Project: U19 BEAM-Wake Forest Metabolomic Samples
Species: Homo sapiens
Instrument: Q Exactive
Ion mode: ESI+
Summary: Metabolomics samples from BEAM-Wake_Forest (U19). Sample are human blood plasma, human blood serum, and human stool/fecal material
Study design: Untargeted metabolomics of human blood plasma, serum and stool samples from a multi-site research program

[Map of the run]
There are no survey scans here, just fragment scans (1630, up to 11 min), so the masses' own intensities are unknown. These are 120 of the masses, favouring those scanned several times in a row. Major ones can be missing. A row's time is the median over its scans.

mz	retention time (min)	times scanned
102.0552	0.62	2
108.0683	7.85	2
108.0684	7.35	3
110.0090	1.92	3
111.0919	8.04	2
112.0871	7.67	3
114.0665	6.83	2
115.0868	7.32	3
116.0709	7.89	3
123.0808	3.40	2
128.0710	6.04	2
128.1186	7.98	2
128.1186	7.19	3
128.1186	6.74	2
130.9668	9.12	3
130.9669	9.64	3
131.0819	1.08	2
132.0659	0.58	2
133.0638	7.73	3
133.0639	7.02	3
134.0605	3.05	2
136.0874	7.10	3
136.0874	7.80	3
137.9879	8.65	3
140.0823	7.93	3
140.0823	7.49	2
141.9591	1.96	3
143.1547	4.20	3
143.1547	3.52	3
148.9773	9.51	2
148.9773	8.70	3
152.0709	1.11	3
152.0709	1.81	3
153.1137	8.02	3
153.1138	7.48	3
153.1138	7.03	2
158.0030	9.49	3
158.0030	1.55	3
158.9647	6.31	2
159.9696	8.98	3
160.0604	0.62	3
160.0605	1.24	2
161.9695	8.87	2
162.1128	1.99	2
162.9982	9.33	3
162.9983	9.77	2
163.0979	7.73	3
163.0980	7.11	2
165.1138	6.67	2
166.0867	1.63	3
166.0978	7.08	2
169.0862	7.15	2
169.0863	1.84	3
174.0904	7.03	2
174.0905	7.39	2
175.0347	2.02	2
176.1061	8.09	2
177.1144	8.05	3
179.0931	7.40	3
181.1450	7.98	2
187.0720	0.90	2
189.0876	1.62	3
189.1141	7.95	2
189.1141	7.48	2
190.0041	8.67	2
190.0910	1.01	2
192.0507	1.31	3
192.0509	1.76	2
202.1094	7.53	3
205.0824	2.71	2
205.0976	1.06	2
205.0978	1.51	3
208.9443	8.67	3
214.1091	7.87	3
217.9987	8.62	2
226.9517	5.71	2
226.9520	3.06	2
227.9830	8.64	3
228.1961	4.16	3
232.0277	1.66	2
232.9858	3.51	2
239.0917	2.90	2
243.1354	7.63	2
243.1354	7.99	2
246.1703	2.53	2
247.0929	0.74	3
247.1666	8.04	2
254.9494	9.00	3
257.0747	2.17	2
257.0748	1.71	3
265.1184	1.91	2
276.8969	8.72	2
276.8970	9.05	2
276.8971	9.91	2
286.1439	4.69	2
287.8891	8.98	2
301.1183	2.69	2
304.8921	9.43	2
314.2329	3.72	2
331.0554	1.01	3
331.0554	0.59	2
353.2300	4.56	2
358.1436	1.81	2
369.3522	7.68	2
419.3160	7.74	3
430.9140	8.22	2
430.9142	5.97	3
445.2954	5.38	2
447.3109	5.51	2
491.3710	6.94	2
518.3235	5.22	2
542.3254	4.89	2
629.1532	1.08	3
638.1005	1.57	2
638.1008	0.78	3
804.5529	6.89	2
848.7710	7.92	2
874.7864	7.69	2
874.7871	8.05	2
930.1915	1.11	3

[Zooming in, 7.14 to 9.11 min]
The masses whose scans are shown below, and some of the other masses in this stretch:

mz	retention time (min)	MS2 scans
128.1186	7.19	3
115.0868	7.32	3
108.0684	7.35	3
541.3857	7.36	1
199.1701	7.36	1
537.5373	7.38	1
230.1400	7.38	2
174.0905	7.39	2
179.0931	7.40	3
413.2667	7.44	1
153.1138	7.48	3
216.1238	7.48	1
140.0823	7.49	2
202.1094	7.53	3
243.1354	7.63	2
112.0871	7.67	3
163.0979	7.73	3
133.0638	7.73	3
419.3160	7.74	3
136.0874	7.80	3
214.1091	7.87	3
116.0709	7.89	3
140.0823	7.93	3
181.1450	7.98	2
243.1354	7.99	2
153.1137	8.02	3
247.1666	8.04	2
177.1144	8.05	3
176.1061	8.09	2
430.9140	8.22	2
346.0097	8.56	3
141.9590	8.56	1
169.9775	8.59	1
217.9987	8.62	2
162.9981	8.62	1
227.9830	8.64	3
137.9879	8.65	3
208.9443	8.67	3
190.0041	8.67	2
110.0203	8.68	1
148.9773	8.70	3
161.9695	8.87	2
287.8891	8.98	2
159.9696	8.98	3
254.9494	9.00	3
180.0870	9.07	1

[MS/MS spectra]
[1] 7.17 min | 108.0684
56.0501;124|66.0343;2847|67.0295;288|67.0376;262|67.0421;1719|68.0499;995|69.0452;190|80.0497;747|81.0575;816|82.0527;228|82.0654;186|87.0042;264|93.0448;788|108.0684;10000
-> Precursor loses HCN to 81.0575. Low-mass fragments fit 93.0448 C5H5N2+, 80.0497 C5H6N+, 69.0452 C3H5N2+, 68.0499 C4H6N+, 67.0295 C3H3N2+, 66.0343 C4H4N+.

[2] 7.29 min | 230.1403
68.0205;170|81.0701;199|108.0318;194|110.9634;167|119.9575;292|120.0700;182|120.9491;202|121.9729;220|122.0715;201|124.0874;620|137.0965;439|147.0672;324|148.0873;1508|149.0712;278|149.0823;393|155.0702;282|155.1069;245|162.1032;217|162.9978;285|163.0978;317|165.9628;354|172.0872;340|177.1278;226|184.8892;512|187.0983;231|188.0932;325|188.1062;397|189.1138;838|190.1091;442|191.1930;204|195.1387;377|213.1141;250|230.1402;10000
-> Tentative composition C12H16N5+. (p = 0.76).
Peak assignments: m/z 81.0701 C6H9+; m/z 122.0715 C6H8N3+; m/z 124.0874 C6H10N3+; m/z 147.0672 C7H7N4+; m/z 148.0873 C8H10N3+; m/z 149.0823 C7H9N4+; m/z 162.1032 C9H12N3+; m/z 163.0978 C8H11N4+; m/z 172.0872 C10H10N3+; m/z 187.0983 C10H11N4+; m/z 188.0932 C9H10N5+; m/z 188.1062 C10H12N4+•; m/z 189.1138 C10H13N4+; m/z 190.1091 C9H12N5+; m/z 213.1141 C12H13N4+; m/z 230.1402 C12H16N5+ precursor

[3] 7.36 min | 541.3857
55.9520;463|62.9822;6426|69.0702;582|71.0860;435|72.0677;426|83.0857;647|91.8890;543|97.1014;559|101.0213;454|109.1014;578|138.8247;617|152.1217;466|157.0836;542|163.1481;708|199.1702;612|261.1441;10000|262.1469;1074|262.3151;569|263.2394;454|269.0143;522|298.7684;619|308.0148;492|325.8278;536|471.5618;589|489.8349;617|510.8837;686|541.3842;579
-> Low-mass fragments fit 163.1481 C12H19+, 109.1014 C8H13+, 97.1014 C7H13+, 83.0857 C6H11+, 69.0702 C5H9+.

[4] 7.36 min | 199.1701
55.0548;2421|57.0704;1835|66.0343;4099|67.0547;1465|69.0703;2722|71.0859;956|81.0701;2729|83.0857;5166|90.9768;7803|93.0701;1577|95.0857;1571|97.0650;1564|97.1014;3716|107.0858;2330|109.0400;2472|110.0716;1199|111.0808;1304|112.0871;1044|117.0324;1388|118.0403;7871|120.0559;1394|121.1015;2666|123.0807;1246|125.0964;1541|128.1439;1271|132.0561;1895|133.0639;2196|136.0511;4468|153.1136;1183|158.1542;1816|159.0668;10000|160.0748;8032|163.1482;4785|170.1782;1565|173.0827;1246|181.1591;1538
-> Composition C12H23O2+; not identified further. Much of the strong signal is not assigned to this ion.

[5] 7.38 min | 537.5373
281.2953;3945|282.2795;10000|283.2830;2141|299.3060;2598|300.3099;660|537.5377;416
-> [M+H]+ of C34H68N2O2; a weak lead is N-[2-(hexadecanoylamino)ethyl]hexadecanamide, CCCCCCCCCCCCCCCC(=O)NCCNC(=O)CCCCCCCCCCCCCCC or something close to it. (p = 0.68). Class: Fatty Acyls.
Peak assignments: m/z 281.2953 C18H37N2+; m/z 282.2795 C18H36NO+; m/z 299.3060 C18H39N2O+; m/z 537.5377 C34H69N2O2+ precursor

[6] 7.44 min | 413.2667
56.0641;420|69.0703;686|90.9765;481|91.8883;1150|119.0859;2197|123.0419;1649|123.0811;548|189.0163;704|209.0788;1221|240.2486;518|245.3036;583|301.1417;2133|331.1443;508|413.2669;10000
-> C24H38NaO4+; most likely C24H38O4 as [M+Na]+. No structure assigned. (p = 0.71). Class: Benzene and substituted derivatives.
Peak assignments: m/z 69.0703 C5H9+; m/z 119.0859 C9H11+; m/z 123.0419 C5H8NaO2+; m/z 123.0811 C8H11O+; m/z 189.0163 C8H6NaO4+; m/z 209.0788 C9H14NaO4+; m/z 301.1417 C16H22NaO4+; m/z 413.2669 C24H38NaO4+ precursor
Possible structures for C24H38O4 [M+Na]+ (probability): Diisooctyl phthalate, CC(C)CCCCCOC(=O)c1ccccc1C(=O)OCCCCCC(C)C, p=0.13; Dioctyl Phthalate, CCCCCCCCOC(=O)c1ccccc1C(=O)OCCCCCCCC, p=0.11; other, p=0.76

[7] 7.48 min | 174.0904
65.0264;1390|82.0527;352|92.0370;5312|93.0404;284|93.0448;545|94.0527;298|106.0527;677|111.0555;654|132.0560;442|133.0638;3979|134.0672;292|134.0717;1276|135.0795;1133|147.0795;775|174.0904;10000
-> Precursor loses HCN to 147.0795. Low-mass fragments fit 134.0717 C7H8N3+, 132.0560 C7H6N3+.

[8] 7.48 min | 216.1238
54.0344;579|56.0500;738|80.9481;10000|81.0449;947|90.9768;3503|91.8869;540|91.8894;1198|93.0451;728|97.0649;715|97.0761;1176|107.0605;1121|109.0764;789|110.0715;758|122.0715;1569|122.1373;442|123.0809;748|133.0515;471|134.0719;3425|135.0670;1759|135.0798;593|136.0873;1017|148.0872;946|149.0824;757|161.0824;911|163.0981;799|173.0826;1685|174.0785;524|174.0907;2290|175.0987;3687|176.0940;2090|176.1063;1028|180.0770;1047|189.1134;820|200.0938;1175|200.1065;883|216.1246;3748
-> Tentative composition C11H14N5+. This scan alone may not settle the call. (p = 0.56).
Peak assignments: m/z 54.0344 C3H4N+; m/z 56.0500 C3H6N+; m/z 81.0449 C4H5N2+; m/z 93.0451 C5H5N2+; m/z 97.0761 C5H9N2+; m/z 107.0605 C6H7N2+; m/z 109.0764 C6H9N2+; m/z 110.0715 C5H8N3+; m/z 122.0715 C6H8N3+; m/z 133.0515 C6H5N4+; m/z 134.0719 C7H8N3+; m/z 135.0670 C6H7N4+; m/z 136.0873 C7H10N3+; m/z 148.0872 C8H10N3+; m/z 149.0824 C7H9N4+; m/z 161.0824 C8H9N4+; m/z 163.0981 C8H11N4+; m/z 173.0826 C9H9N4+; m/z 174.0785 C8H8N5+; m/z 174.0907 C9H10N4+•; m/z 175.0987 C9H11N4+; m/z 176.0940 C8H10N5+; m/z 176.1063 C9H12N4+•; m/z 189.1134 C10H13N4+; m/z 200.0938 C10H10N5+; m/z 216.1246 C11H14N5+ precursor

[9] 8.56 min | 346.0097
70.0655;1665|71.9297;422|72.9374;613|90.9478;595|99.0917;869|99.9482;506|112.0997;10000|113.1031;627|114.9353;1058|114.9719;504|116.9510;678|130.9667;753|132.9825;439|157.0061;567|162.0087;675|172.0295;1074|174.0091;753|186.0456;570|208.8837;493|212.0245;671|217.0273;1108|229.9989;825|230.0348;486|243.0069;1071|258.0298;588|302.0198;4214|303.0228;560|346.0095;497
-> Probably not a sample metabolite as such: iron adduct ion, FeC10H14N2O8+. This scan alone may not settle the call. (p = 0.70)

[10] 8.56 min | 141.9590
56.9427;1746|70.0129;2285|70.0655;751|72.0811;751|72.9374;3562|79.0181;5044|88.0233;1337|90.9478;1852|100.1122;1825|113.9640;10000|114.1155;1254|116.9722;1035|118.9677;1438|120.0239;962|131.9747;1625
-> Reads as inorganic or metal-containing ion. (p = 0.80)

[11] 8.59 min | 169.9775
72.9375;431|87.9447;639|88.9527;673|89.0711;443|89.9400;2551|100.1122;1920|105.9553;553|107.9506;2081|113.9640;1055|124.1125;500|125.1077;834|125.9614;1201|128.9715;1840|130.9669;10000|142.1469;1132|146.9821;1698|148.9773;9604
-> Reads as inorganic or metal-containing ion. (p = 0.80)

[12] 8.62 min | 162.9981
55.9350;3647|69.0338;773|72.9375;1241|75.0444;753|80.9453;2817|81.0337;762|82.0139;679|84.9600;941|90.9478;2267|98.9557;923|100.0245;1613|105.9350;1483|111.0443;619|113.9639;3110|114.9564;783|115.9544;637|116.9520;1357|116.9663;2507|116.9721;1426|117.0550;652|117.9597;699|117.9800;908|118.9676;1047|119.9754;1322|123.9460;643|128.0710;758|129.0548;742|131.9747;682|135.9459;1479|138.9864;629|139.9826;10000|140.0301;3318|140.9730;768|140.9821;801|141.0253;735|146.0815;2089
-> Reads as inorganic or metal-containing ion. (p = 0.80)

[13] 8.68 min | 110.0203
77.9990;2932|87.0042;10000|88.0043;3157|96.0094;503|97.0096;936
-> Reads as inorganic or metal-containing ion. This scan alone may not settle the call. (p = 0.89)

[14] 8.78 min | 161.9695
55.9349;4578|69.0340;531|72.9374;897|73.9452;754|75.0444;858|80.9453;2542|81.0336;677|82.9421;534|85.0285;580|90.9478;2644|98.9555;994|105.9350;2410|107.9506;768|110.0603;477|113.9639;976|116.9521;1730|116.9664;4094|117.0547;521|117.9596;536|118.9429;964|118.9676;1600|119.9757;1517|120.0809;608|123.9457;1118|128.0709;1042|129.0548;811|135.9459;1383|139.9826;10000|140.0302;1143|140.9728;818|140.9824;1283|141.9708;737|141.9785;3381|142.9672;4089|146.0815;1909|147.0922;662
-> Reads as inorganic or metal-containing ion. (p = 0.80)

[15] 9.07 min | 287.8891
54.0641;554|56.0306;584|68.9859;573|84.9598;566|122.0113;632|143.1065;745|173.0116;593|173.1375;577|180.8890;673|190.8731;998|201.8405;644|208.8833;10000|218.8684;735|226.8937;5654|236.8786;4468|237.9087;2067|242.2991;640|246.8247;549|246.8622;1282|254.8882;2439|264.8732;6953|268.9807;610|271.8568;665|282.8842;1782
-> Reads as inorganic or metal-containing ion. (p = 0.80)

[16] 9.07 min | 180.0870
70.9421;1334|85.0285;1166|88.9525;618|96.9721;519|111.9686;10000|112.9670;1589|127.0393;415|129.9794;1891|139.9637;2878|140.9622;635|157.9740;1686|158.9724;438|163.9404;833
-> Tentative composition C6H14NO5+. This scan alone may not settle the call. Much of the strong signal is not assigned to this ion.

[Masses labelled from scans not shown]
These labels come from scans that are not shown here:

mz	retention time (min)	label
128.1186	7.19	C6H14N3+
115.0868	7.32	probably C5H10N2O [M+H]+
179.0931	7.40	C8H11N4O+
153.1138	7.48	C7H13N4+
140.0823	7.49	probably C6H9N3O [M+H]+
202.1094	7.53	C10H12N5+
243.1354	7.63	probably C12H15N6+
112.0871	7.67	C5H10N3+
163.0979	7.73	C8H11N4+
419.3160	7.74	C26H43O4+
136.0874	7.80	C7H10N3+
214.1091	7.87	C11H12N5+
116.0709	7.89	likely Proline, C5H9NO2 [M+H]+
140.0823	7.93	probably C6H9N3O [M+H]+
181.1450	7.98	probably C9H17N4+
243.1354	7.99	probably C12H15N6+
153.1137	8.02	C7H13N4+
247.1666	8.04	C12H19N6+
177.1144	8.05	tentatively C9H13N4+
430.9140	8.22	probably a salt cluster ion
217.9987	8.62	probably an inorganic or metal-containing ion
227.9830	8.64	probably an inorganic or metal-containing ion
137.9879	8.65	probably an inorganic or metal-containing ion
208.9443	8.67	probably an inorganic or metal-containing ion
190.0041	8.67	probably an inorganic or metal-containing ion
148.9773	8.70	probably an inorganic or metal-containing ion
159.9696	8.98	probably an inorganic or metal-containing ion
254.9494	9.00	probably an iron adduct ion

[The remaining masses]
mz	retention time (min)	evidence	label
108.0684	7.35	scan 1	unknown
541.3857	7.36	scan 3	unknown
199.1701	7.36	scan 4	probably C12H23O2+ (the spectrum may be mixed)
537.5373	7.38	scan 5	tentatively N-[2-(hexadecanoylamino)ethyl]hexadecanamide or an isomer, C34H68N2O2 [M+H]+, usually a lab contaminant
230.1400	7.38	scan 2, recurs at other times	tentatively C12H16N5+ (perhaps background, or a peak's tail)
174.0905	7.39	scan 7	unknown
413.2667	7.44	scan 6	probably C24H38O4 [M+Na]+
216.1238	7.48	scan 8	tentatively C11H14N5+
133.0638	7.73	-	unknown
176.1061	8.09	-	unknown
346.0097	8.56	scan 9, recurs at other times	probably an iron adduct ion (perhaps background, or a peak's tail)
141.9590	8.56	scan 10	probably an inorganic or metal-containing ion
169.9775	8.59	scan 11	probably an inorganic or metal-containing ion
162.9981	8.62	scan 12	probably an inorganic or metal-containing ion
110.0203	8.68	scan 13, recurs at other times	probably an inorganic or metal-containing ion (perhaps background, or a peak's tail)
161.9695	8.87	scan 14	probably an inorganic or metal-containing ion
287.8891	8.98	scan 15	probably an inorganic or metal-containing ion
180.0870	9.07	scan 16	tentatively C6H14NO5+ (the spectrum may be mixed)